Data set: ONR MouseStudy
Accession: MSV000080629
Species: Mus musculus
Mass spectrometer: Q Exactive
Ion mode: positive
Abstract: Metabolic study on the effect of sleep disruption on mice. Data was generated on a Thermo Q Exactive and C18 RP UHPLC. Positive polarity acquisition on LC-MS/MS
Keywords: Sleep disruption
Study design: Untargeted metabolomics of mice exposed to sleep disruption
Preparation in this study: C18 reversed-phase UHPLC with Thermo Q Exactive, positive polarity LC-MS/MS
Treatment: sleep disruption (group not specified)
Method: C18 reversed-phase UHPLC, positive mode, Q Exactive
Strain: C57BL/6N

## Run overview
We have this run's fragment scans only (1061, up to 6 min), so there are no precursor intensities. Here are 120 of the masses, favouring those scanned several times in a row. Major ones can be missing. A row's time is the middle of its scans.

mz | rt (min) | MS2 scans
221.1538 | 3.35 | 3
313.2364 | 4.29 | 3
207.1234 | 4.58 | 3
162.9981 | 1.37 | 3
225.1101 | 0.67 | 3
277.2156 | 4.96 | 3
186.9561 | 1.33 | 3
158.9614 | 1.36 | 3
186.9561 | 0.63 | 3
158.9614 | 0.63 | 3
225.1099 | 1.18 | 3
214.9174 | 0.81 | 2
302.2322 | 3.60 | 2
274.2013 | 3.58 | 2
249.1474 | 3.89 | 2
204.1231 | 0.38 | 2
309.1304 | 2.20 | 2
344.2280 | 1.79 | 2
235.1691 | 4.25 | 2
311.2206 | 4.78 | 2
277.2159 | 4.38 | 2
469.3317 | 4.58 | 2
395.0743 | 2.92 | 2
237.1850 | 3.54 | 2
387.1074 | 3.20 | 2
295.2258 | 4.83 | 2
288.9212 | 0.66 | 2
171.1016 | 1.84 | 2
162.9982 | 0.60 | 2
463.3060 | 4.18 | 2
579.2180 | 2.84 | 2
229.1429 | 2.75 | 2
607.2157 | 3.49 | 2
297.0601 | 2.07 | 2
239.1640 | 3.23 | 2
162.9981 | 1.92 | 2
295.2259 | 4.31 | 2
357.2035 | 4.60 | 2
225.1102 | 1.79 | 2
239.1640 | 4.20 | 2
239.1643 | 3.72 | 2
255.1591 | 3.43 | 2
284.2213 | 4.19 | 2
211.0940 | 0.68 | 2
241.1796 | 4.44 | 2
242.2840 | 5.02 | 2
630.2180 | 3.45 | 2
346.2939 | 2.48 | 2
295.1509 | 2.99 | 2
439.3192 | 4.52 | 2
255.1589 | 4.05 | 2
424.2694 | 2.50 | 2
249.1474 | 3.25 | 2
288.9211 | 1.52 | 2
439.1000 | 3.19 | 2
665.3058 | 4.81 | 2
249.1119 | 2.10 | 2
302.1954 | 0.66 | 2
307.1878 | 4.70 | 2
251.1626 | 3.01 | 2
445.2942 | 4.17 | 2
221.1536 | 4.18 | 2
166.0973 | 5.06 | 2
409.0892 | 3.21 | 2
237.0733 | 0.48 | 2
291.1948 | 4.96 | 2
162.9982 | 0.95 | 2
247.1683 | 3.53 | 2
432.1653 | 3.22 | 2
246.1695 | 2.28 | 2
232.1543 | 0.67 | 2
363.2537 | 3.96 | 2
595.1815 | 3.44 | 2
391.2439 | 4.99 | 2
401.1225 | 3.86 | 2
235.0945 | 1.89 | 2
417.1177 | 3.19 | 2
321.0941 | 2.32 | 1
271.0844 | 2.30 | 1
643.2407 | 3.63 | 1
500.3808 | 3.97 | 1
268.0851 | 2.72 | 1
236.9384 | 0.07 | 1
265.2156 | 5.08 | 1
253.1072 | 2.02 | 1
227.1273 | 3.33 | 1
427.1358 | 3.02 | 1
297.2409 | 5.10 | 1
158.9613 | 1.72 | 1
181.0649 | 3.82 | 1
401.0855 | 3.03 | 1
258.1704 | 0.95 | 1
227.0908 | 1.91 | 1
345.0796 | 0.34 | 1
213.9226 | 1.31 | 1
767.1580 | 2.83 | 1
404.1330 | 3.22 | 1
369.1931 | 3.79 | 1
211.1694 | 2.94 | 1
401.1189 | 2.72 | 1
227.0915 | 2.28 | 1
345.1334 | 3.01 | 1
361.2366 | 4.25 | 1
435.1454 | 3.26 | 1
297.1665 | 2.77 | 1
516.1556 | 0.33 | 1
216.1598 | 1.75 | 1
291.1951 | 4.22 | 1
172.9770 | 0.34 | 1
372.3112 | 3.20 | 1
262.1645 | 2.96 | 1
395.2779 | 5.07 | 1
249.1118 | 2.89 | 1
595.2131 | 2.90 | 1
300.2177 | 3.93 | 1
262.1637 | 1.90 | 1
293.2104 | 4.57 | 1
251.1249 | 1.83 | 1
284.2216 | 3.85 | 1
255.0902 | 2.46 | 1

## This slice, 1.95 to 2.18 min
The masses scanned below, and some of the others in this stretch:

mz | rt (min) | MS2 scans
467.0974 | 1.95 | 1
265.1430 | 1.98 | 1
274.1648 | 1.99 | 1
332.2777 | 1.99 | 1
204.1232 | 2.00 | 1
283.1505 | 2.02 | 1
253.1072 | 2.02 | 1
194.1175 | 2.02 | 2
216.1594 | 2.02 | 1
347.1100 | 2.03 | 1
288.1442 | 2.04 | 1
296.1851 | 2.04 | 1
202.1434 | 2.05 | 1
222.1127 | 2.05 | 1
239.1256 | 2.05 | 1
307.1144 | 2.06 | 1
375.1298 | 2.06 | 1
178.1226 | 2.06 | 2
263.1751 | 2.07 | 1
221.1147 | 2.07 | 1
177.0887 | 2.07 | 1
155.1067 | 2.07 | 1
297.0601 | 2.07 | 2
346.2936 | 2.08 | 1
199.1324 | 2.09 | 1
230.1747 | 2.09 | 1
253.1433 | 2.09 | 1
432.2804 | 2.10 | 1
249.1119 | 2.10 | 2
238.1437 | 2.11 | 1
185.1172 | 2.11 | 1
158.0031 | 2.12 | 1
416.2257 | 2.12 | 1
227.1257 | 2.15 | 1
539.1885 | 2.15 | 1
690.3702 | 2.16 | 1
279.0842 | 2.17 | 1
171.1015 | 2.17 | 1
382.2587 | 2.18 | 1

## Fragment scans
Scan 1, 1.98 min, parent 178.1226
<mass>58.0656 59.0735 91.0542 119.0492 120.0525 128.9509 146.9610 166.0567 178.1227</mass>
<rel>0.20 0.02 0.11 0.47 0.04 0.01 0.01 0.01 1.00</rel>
Ion formula C11H16NO+; adduct and structure open. Class: Benzene and substituted derivatives.
Chance of each structure for C11H16NO [M]+: 34% (3-formylphenyl)methyl-trimethylazanium, C[N+](C)(C)Cc1cccc(C=O)c1 | 27% (2-formylphenyl)methyl-trimethylazanium, C[N+](C)(C)Cc1ccccc1C=O | 16% trimethyl(phenacyl)azanium, C[N+](C)(C)CC(=O)c1ccccc1 | 4% (4-formylphenyl)methyl-trimethylazanium, C[N+](C)(C)Cc1ccc(C=O)cc1 | 19% not listed
Peak formulas, by exact mass: 178.1227 = precursor | 119.0492 = C8H7O+ | 91.0542 = C7H7+ | 58.0656 = C3H8N+

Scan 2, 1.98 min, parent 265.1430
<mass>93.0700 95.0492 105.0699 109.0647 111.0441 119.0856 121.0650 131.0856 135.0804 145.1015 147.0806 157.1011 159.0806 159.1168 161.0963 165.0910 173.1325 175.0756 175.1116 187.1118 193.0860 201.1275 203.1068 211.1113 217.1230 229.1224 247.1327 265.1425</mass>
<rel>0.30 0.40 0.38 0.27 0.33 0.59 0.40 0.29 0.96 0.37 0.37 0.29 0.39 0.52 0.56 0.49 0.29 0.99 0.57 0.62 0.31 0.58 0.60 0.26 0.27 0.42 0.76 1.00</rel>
Ion formula C15H21O4+; adduct and structure open.
Peak formulas, by exact mass: 265.1425 = precursor | 247.1327 = C15H19O3+ | 229.1224 = C15H17O2+ | 217.1230 = C14H17O2+ | 211.1113 = C15H15O+ | 203.1068 = C13H15O2+ | 201.1275 = C14H17O+ | 193.0860 = C11H13O3+ | 187.1118 = C13H15O+ | 175.1116 = C12H15O+ | 175.0756 = C11H11O2+ | 173.1325 = C13H17+ | 165.0910 = C10H13O2+ | 161.0963 = C11H13O+ | 159.1168 = C12H15+ | 159.0806 = C11H11O+ | 157.1011 = C12H13+ | 147.0806 = C10H11O+ | 145.1015 = C11H13+ | 135.0804 = C9H11O+ | 131.0856 = C10H11+ | 121.0650 = C8H9O+ | 119.0856 = C9H11+ | 111.0441 = C6H7O2+ | 109.0647 = C7H9O+ | 105.0699 = C8H9+ | 95.0492 = C6H7O+ | 93.0700 = C7H9+

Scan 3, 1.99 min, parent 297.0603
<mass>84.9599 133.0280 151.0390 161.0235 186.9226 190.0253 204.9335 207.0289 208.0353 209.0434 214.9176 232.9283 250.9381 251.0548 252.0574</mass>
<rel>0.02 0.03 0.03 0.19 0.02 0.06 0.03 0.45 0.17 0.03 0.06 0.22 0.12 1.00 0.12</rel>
Ion formula probably C13H13O8+.
Peak formulas, by exact mass: 251.0548 = C12H11O6+ | 207.0289 = C10H7O5+ | 161.0235 = C9H5O3+

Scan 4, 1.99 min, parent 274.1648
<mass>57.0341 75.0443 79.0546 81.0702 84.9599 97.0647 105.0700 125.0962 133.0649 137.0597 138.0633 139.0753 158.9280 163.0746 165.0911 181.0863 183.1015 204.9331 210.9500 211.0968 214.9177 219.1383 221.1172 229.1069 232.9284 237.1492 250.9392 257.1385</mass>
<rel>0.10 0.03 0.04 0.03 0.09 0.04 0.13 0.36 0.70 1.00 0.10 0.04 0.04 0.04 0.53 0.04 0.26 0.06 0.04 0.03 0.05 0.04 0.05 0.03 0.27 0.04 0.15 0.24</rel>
Likely formula C13H20O5 ([M+NH4]+, ion C13H24NO5+).
Chance of each structure for C13H20O5 [M+NH4]+: 34% 2-[4-(3-Hydroxypropyl)-2-methoxyphenoxy]-1,3-propanediol, COc1cc(CCCO)ccc1OC(CO)CO | 66% not listed
Peak formulas, by exact mass: 257.1385 = C13H21O5+ | 221.1172 = C13H17O3+ | 183.1015 = C10H15O3+ | 181.0863 = C10H13O3+ | 165.0911 = C10H13O2+ | 139.0753 = C8H11O2+ | 137.0597 = C8H9O2+ | 133.0649 = C9H9O+ | 125.0962 = C8H13O+ | 105.0700 = C8H9+ | 57.0341 = C3H5O+

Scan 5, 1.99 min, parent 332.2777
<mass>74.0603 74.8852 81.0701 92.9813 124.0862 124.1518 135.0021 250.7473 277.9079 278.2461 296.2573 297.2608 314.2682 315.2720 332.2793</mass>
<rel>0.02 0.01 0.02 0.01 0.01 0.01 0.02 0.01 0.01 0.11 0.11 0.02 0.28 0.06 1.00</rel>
Likely formula C18H37NO4 ([M+H]+, ion C18H38NO4+).
Peak formulas, by exact mass: 332.2793 = precursor | 314.2682 = C18H36NO3+ | 296.2573 = C18H34NO2+ | 278.2461 = C18H32NO+ | 81.0701 = C6H9+ | 74.0603 = C3H8NO+

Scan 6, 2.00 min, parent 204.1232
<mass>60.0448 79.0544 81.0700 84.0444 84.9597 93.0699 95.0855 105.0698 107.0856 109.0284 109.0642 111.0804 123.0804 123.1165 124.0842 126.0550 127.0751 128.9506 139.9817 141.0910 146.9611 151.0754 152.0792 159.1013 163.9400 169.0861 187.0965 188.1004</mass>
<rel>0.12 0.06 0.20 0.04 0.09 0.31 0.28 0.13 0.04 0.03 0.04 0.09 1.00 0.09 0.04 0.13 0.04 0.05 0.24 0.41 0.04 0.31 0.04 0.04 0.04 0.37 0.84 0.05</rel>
Likely formula C9H14O4 ([M+NH4]+, ion C9H18NO4+).
Peak formulas, by exact mass: 187.0965 = C9H15O4+ | 169.0861 = C9H13O3+ | 151.0754 = C9H11O2+ | 141.0910 = C8H13O2+ | 123.0804 = C8H11O+ | 111.0804 = C7H11O+ | 107.0856 = C8H11+ | 105.0698 = C8H9+ | 95.0855 = C7H11+ | 93.0699 = C7H9+ | 81.0700 = C6H9+ | 79.0544 = C6H7+

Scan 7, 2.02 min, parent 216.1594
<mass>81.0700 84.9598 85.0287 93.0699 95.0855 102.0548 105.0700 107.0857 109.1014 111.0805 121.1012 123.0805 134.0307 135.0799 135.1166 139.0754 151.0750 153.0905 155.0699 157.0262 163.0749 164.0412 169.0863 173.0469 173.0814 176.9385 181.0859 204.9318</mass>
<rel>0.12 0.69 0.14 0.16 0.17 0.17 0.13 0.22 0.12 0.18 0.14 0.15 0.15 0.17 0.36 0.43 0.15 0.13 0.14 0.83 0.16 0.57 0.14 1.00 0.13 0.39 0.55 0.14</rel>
Ion formula probably C11H22NO3+. Much of the strong signal is not assigned to this ion.

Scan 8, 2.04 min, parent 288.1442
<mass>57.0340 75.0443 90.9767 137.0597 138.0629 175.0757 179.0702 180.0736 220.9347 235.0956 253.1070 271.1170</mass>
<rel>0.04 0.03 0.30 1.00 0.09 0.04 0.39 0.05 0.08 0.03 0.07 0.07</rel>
Likely formula C13H18O6 ([M+NH4]+, ion C13H22NO6+).
Peak formulas, by exact mass: 271.1170 = C13H19O6+ | 253.1070 = C13H17O5+ | 179.0702 = C10H11O3+ | 137.0597 = C8H9O2+

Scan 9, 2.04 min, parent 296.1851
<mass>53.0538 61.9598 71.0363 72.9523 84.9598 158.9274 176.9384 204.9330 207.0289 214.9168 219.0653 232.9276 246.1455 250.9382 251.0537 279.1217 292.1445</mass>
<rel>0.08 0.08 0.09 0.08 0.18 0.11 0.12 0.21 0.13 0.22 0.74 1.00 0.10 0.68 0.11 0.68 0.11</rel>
Ion formula probably C16H26NO4+. Much of the strong signal is not assigned to this ion.

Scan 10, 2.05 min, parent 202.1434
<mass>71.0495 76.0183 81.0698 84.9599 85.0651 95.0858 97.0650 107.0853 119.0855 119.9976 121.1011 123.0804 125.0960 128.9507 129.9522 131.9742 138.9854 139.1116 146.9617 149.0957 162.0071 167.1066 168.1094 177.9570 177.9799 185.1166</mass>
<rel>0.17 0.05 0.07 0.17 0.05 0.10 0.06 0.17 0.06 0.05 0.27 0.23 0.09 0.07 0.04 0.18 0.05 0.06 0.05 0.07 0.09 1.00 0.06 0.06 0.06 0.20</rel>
Likely formula C10H16O3 ([M+NH4]+, ion C10H20NO3+).
Peak formulas, by exact mass: 185.1166 = C10H17O3+ | 167.1066 = C10H15O2+ | 149.0957 = C10H13O+ | 139.1116 = C9H15O+ | 125.0960 = C8H13O+ | 123.0804 = C8H11O+ | 121.1011 = C9H13+ | 119.0855 = C9H11+ | 107.0853 = C8H11+ | 97.0650 = C6H9O+ | 95.0858 = C7H11+ | 85.0651 = C5H9O+ | 81.0698 = C6H9+ | 71.0495 = C4H7O+

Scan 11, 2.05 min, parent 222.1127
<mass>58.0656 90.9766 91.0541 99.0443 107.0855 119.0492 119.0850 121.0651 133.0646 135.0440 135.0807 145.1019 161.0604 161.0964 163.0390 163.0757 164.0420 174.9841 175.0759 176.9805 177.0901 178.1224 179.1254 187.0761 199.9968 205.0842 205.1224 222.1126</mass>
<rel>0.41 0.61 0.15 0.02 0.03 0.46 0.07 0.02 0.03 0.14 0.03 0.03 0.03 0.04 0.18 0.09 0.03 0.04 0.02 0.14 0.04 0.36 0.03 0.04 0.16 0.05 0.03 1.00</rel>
Ion formula C12H16NO3+; adduct and structure open.
Chance of each structure for C12H16NO3 [M]+: 9% C[N+](C)(C)CC(=O)c1ccc(C(=O)O)cc1 (in silico) | 7% C[N+](C)(C)C(C(=O)O)C(=O)c1ccccc1 (in silico) | 84% not listed
Peak formulas, by exact mass: 222.1126 = precursor | 187.0761 = C12H11O2+ | 178.1224 = C11H16NO+ | 177.0901 = C11H13O2+ | 163.0757 = C10H11O2+ | 163.0390 = C9H7O3+ | 161.0964 = C11H13O+ | 161.0604 = C10H9O2+ | 145.1019 = C11H13+ | 135.0807 = C9H11O+ | 135.0440 = C8H7O2+ | 133.0646 = C9H9O+ | 121.0651 = C8H9O+ | 119.0850 = C9H11+ | 119.0492 = C8H7O+ | 107.0855 = C8H11+ | 91.0541 = C7H7+ | 58.0656 = C3H8N+

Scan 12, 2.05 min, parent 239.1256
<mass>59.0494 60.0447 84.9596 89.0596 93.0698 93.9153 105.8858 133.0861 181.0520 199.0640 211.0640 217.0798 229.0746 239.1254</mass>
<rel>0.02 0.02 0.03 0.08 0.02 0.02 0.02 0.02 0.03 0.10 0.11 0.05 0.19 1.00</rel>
Ion formula probably C11H20NaO4+. Another ion of the same compound would help confirm this.

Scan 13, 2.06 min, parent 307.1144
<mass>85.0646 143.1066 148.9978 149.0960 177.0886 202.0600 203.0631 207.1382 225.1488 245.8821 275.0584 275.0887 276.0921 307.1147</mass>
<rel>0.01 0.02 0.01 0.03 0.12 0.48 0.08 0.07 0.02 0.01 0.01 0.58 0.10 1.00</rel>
Likely formula C14H20O6 ([M+Na]+, ion C14H20NaO6+).
Peak formulas, by exact mass: 307.1147 = precursor | 275.0887 = C13H16NaO5+ | 202.0600 = C10H11NaO3+• | 177.0886 = C9H14NaO2+ | 149.0960 = C10H13O+

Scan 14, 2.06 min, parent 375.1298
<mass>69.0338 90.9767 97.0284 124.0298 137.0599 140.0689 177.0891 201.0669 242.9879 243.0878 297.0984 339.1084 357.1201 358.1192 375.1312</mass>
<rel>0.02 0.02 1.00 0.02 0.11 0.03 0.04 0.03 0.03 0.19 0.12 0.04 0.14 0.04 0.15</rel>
[M+H]+ of C17H18N4O6; a weak lead is Vitamin B2 aldehyde, Cc1cc2nc3c(=O)[nH]c(=O)nc-3n(CC(O)C(O)C(O)C=O)c2cc1C or something close to it. Class: Pteridines and derivatives.
Chance of each structure for C17H18N4O6 [M+H]+: 36% Vitamin B2 aldehyde, Cc1cc2nc3c(=O)[nH]c(=O)nc-3n(CC(O)C(O)C(O)C=O)c2cc1C | 32% Cc1cc2nc3c(=O)[nH]c(=O)nc-3n(CC3OC(O)C(O)C3O)c2cc1C | 32% not listed
Peak formulas, by exact mass: 375.1312 = precursor | 357.1201 = C17H17N4O5+ | 339.1084 = C17H15N4O4+ | 297.0984 = C15H13N4O3+ | 243.0878 = C12H11N4O2+ | 137.0599 = C8H9O2+ | 97.0284 = C5H5O2+

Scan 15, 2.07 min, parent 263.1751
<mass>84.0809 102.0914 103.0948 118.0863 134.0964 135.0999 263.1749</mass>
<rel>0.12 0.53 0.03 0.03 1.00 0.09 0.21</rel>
Likely formula C15H22N2O2 ([M+H]+, ion C15H23N2O2+). Class: Carboxylic acids and derivatives.
Peak formulas, by exact mass: 263.1749 = precursor | 134.0964 = C9H12N+ | 102.0914 = C5H12NO+ | 84.0809 = C5H10N+

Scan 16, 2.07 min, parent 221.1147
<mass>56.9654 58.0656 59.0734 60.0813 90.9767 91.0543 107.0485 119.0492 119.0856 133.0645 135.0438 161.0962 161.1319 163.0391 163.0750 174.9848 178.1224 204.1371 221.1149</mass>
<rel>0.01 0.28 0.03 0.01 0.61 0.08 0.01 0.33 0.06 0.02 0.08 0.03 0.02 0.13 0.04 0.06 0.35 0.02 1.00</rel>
Ion formula C11H18NaO3+; adduct and structure open. Another ion of the same compound would help confirm this. Much of the strong signal is not assigned to this ion.

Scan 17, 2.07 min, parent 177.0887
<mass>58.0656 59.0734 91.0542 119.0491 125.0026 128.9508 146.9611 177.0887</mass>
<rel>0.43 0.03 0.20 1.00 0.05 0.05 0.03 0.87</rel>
Ion formula probably C9H14NaO2+. Another ion of the same compound would help confirm this.

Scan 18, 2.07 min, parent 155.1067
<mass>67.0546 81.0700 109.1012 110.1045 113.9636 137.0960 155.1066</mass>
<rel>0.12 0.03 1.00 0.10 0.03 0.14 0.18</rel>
Ion formula C9H15O2+; adduct and structure open.
Peak formulas, by exact mass: 155.1066 = precursor | 137.0960 = C9H13O+ | 109.1012 = C8H13+ | 67.0546 = C5H7+

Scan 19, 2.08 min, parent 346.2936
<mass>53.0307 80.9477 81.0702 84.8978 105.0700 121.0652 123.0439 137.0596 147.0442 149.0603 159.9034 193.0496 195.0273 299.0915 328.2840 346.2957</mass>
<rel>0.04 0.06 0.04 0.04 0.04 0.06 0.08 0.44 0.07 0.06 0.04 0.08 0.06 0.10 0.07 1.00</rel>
Precursor loses H2O to 328.2840. Tentative formulas, best first: C19H40NO4+ 0.91. Top candidate: [M+H]+ of C19H39NO4. Assuming C19H40NO4+: fragments: 328.2840 C19H38NO3+, 137.0596 C8H9O2+, 123.0439 C7H7O2+, 121.0652 C8H9O+, 105.0700 C8H9+, 81.0702 C6H9+. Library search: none.

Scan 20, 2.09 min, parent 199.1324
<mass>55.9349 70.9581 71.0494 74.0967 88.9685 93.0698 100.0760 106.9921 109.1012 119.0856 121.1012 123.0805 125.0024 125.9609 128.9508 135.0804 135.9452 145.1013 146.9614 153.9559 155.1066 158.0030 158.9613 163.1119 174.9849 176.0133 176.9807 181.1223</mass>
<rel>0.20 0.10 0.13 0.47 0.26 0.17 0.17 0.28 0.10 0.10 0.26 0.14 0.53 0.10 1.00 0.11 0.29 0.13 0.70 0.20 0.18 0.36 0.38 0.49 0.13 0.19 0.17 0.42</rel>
Ion formula probably C11H19O3+. Much of the strong signal is not assigned to this ion.

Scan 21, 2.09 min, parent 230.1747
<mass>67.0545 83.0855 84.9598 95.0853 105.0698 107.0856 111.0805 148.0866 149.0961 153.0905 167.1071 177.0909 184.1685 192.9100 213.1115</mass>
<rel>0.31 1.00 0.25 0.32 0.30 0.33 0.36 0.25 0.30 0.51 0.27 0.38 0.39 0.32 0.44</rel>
Likely formula C12H23NO3 ([M+H]+, ion C12H24NO3+).
Peak formulas, by exact mass: 184.1685 = C11H22NO+ | 167.1071 = C10H15O2+ | 153.0905 = C9H13O2+ | 149.0961 = C10H13O+ | 111.0805 = C7H11O+ | 107.0856 = C8H11+ | 105.0698 = C8H9+ | 95.0853 = C7H11+ | 83.0855 = C6H11+ | 67.0545 = C5H7+

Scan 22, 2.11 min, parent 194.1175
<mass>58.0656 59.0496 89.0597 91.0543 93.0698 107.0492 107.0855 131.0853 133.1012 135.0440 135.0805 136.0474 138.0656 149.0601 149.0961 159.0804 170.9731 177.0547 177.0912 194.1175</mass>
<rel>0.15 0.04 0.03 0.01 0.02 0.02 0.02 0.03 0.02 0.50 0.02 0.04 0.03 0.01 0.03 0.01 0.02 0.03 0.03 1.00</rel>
Ion formula C11H16NO2+; adduct and structure open.
Chance of each structure for C11H16NO2 [M]+: 15% (4-carboxyphenyl)methyl-trimethylazanium, C[N+](C)(C)Cc1ccc(C(=O)O)cc1 | 85% not listed
Peak formulas, by exact mass: 194.1175 = precursor | 177.0912 = C11H13O2+ | 149.0961 = C10H13O+ | 135.0805 = C9H11O+ | 135.0440 = C8H7O2+ | 131.0853 = C10H11+ | 107.0492 = C7H7O+ | 59.0496 = C3H7O+ | 58.0656 = C3H8N+

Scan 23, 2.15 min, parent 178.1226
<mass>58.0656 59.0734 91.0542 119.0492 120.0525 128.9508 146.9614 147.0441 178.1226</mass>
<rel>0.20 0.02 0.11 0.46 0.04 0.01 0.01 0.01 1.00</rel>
Ion formula C11H16NO+; adduct and structure open. Class: Benzene and substituted derivatives.
Chance of each structure for C11H16NO [M]+: 34% (3-formylphenyl)methyl-trimethylazanium, C[N+](C)(C)Cc1cccc(C=O)c1 | 27% (2-formylphenyl)methyl-trimethylazanium, C[N+](C)(C)Cc1ccccc1C=O | 16% trimethyl(phenacyl)azanium, C[N+](C)(C)CC(=O)c1ccccc1 | 4% (4-formylphenyl)methyl-trimethylazanium, C[N+](C)(C)Cc1ccc(C=O)cc1 | 19% not listed
Peak formulas, by exact mass: 178.1226 = precursor | 119.0492 = C8H7O+ | 91.0542 = C7H7+ | 58.0656 = C3H8N+

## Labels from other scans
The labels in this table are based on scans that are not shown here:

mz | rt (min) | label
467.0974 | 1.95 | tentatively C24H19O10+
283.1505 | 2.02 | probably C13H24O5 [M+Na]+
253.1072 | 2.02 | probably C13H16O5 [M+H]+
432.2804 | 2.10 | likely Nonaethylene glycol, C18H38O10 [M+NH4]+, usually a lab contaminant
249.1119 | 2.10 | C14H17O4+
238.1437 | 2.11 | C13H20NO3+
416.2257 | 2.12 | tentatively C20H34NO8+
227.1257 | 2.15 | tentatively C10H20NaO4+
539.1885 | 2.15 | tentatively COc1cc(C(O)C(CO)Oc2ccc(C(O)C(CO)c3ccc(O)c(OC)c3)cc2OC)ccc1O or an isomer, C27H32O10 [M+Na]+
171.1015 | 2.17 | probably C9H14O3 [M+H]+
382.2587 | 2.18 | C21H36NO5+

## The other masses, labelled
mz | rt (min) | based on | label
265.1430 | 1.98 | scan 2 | C15H21O4+
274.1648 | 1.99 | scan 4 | probably C13H20O5 [M+NH4]+
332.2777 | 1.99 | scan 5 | probably C18H37NO4 [M+H]+
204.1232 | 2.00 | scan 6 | probably C9H14O4 [M+NH4]+
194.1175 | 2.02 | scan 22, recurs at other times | C11H16NO2+ (perhaps background, or a peak's tail)
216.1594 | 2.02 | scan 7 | tentatively C11H22NO3+ (the spectrum may be mixed)
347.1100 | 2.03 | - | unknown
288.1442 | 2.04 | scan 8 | probably C13H18O6 [M+NH4]+
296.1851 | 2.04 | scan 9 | tentatively C16H26NO4+ (the spectrum may be mixed)
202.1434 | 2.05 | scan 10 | probably C10H16O3 [M+NH4]+
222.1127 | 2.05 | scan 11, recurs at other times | C12H16NO3+ (perhaps background, or a peak's tail)
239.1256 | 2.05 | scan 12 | tentatively C11H20NaO4+
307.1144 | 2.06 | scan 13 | probably C14H20O6 [M+Na]+
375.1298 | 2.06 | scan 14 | tentatively Vitamin B2 aldehyde or an isomer, C17H18N4O6 [M+H]+
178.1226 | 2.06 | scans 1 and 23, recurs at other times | C11H16NO+ (perhaps background, or a peak's tail)
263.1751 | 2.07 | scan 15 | probably C15H22N2O2 [M+H]+
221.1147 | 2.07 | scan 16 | probably C11H18NaO3+ (the spectrum may be mixed)
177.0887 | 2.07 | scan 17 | tentatively C9H14NaO2+
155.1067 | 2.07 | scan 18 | C9H15O2+
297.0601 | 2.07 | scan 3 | tentatively C13H13O8+
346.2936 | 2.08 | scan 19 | unknown
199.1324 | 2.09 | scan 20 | tentatively C11H19O3+ (the spectrum may be mixed)
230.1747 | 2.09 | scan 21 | probably C12H23NO3 [M+H]+
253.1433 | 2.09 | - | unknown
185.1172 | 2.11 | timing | probably [M+H]+ of the molecule that gives 202.1434 (C10H16O3)
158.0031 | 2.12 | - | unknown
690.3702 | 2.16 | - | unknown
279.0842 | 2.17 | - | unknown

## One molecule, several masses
- At 2.05 min, 2 masses probably come from one molecule, C10H16O3: 202.1434 [M+NH4]+ and 185.1172 [M+H]+.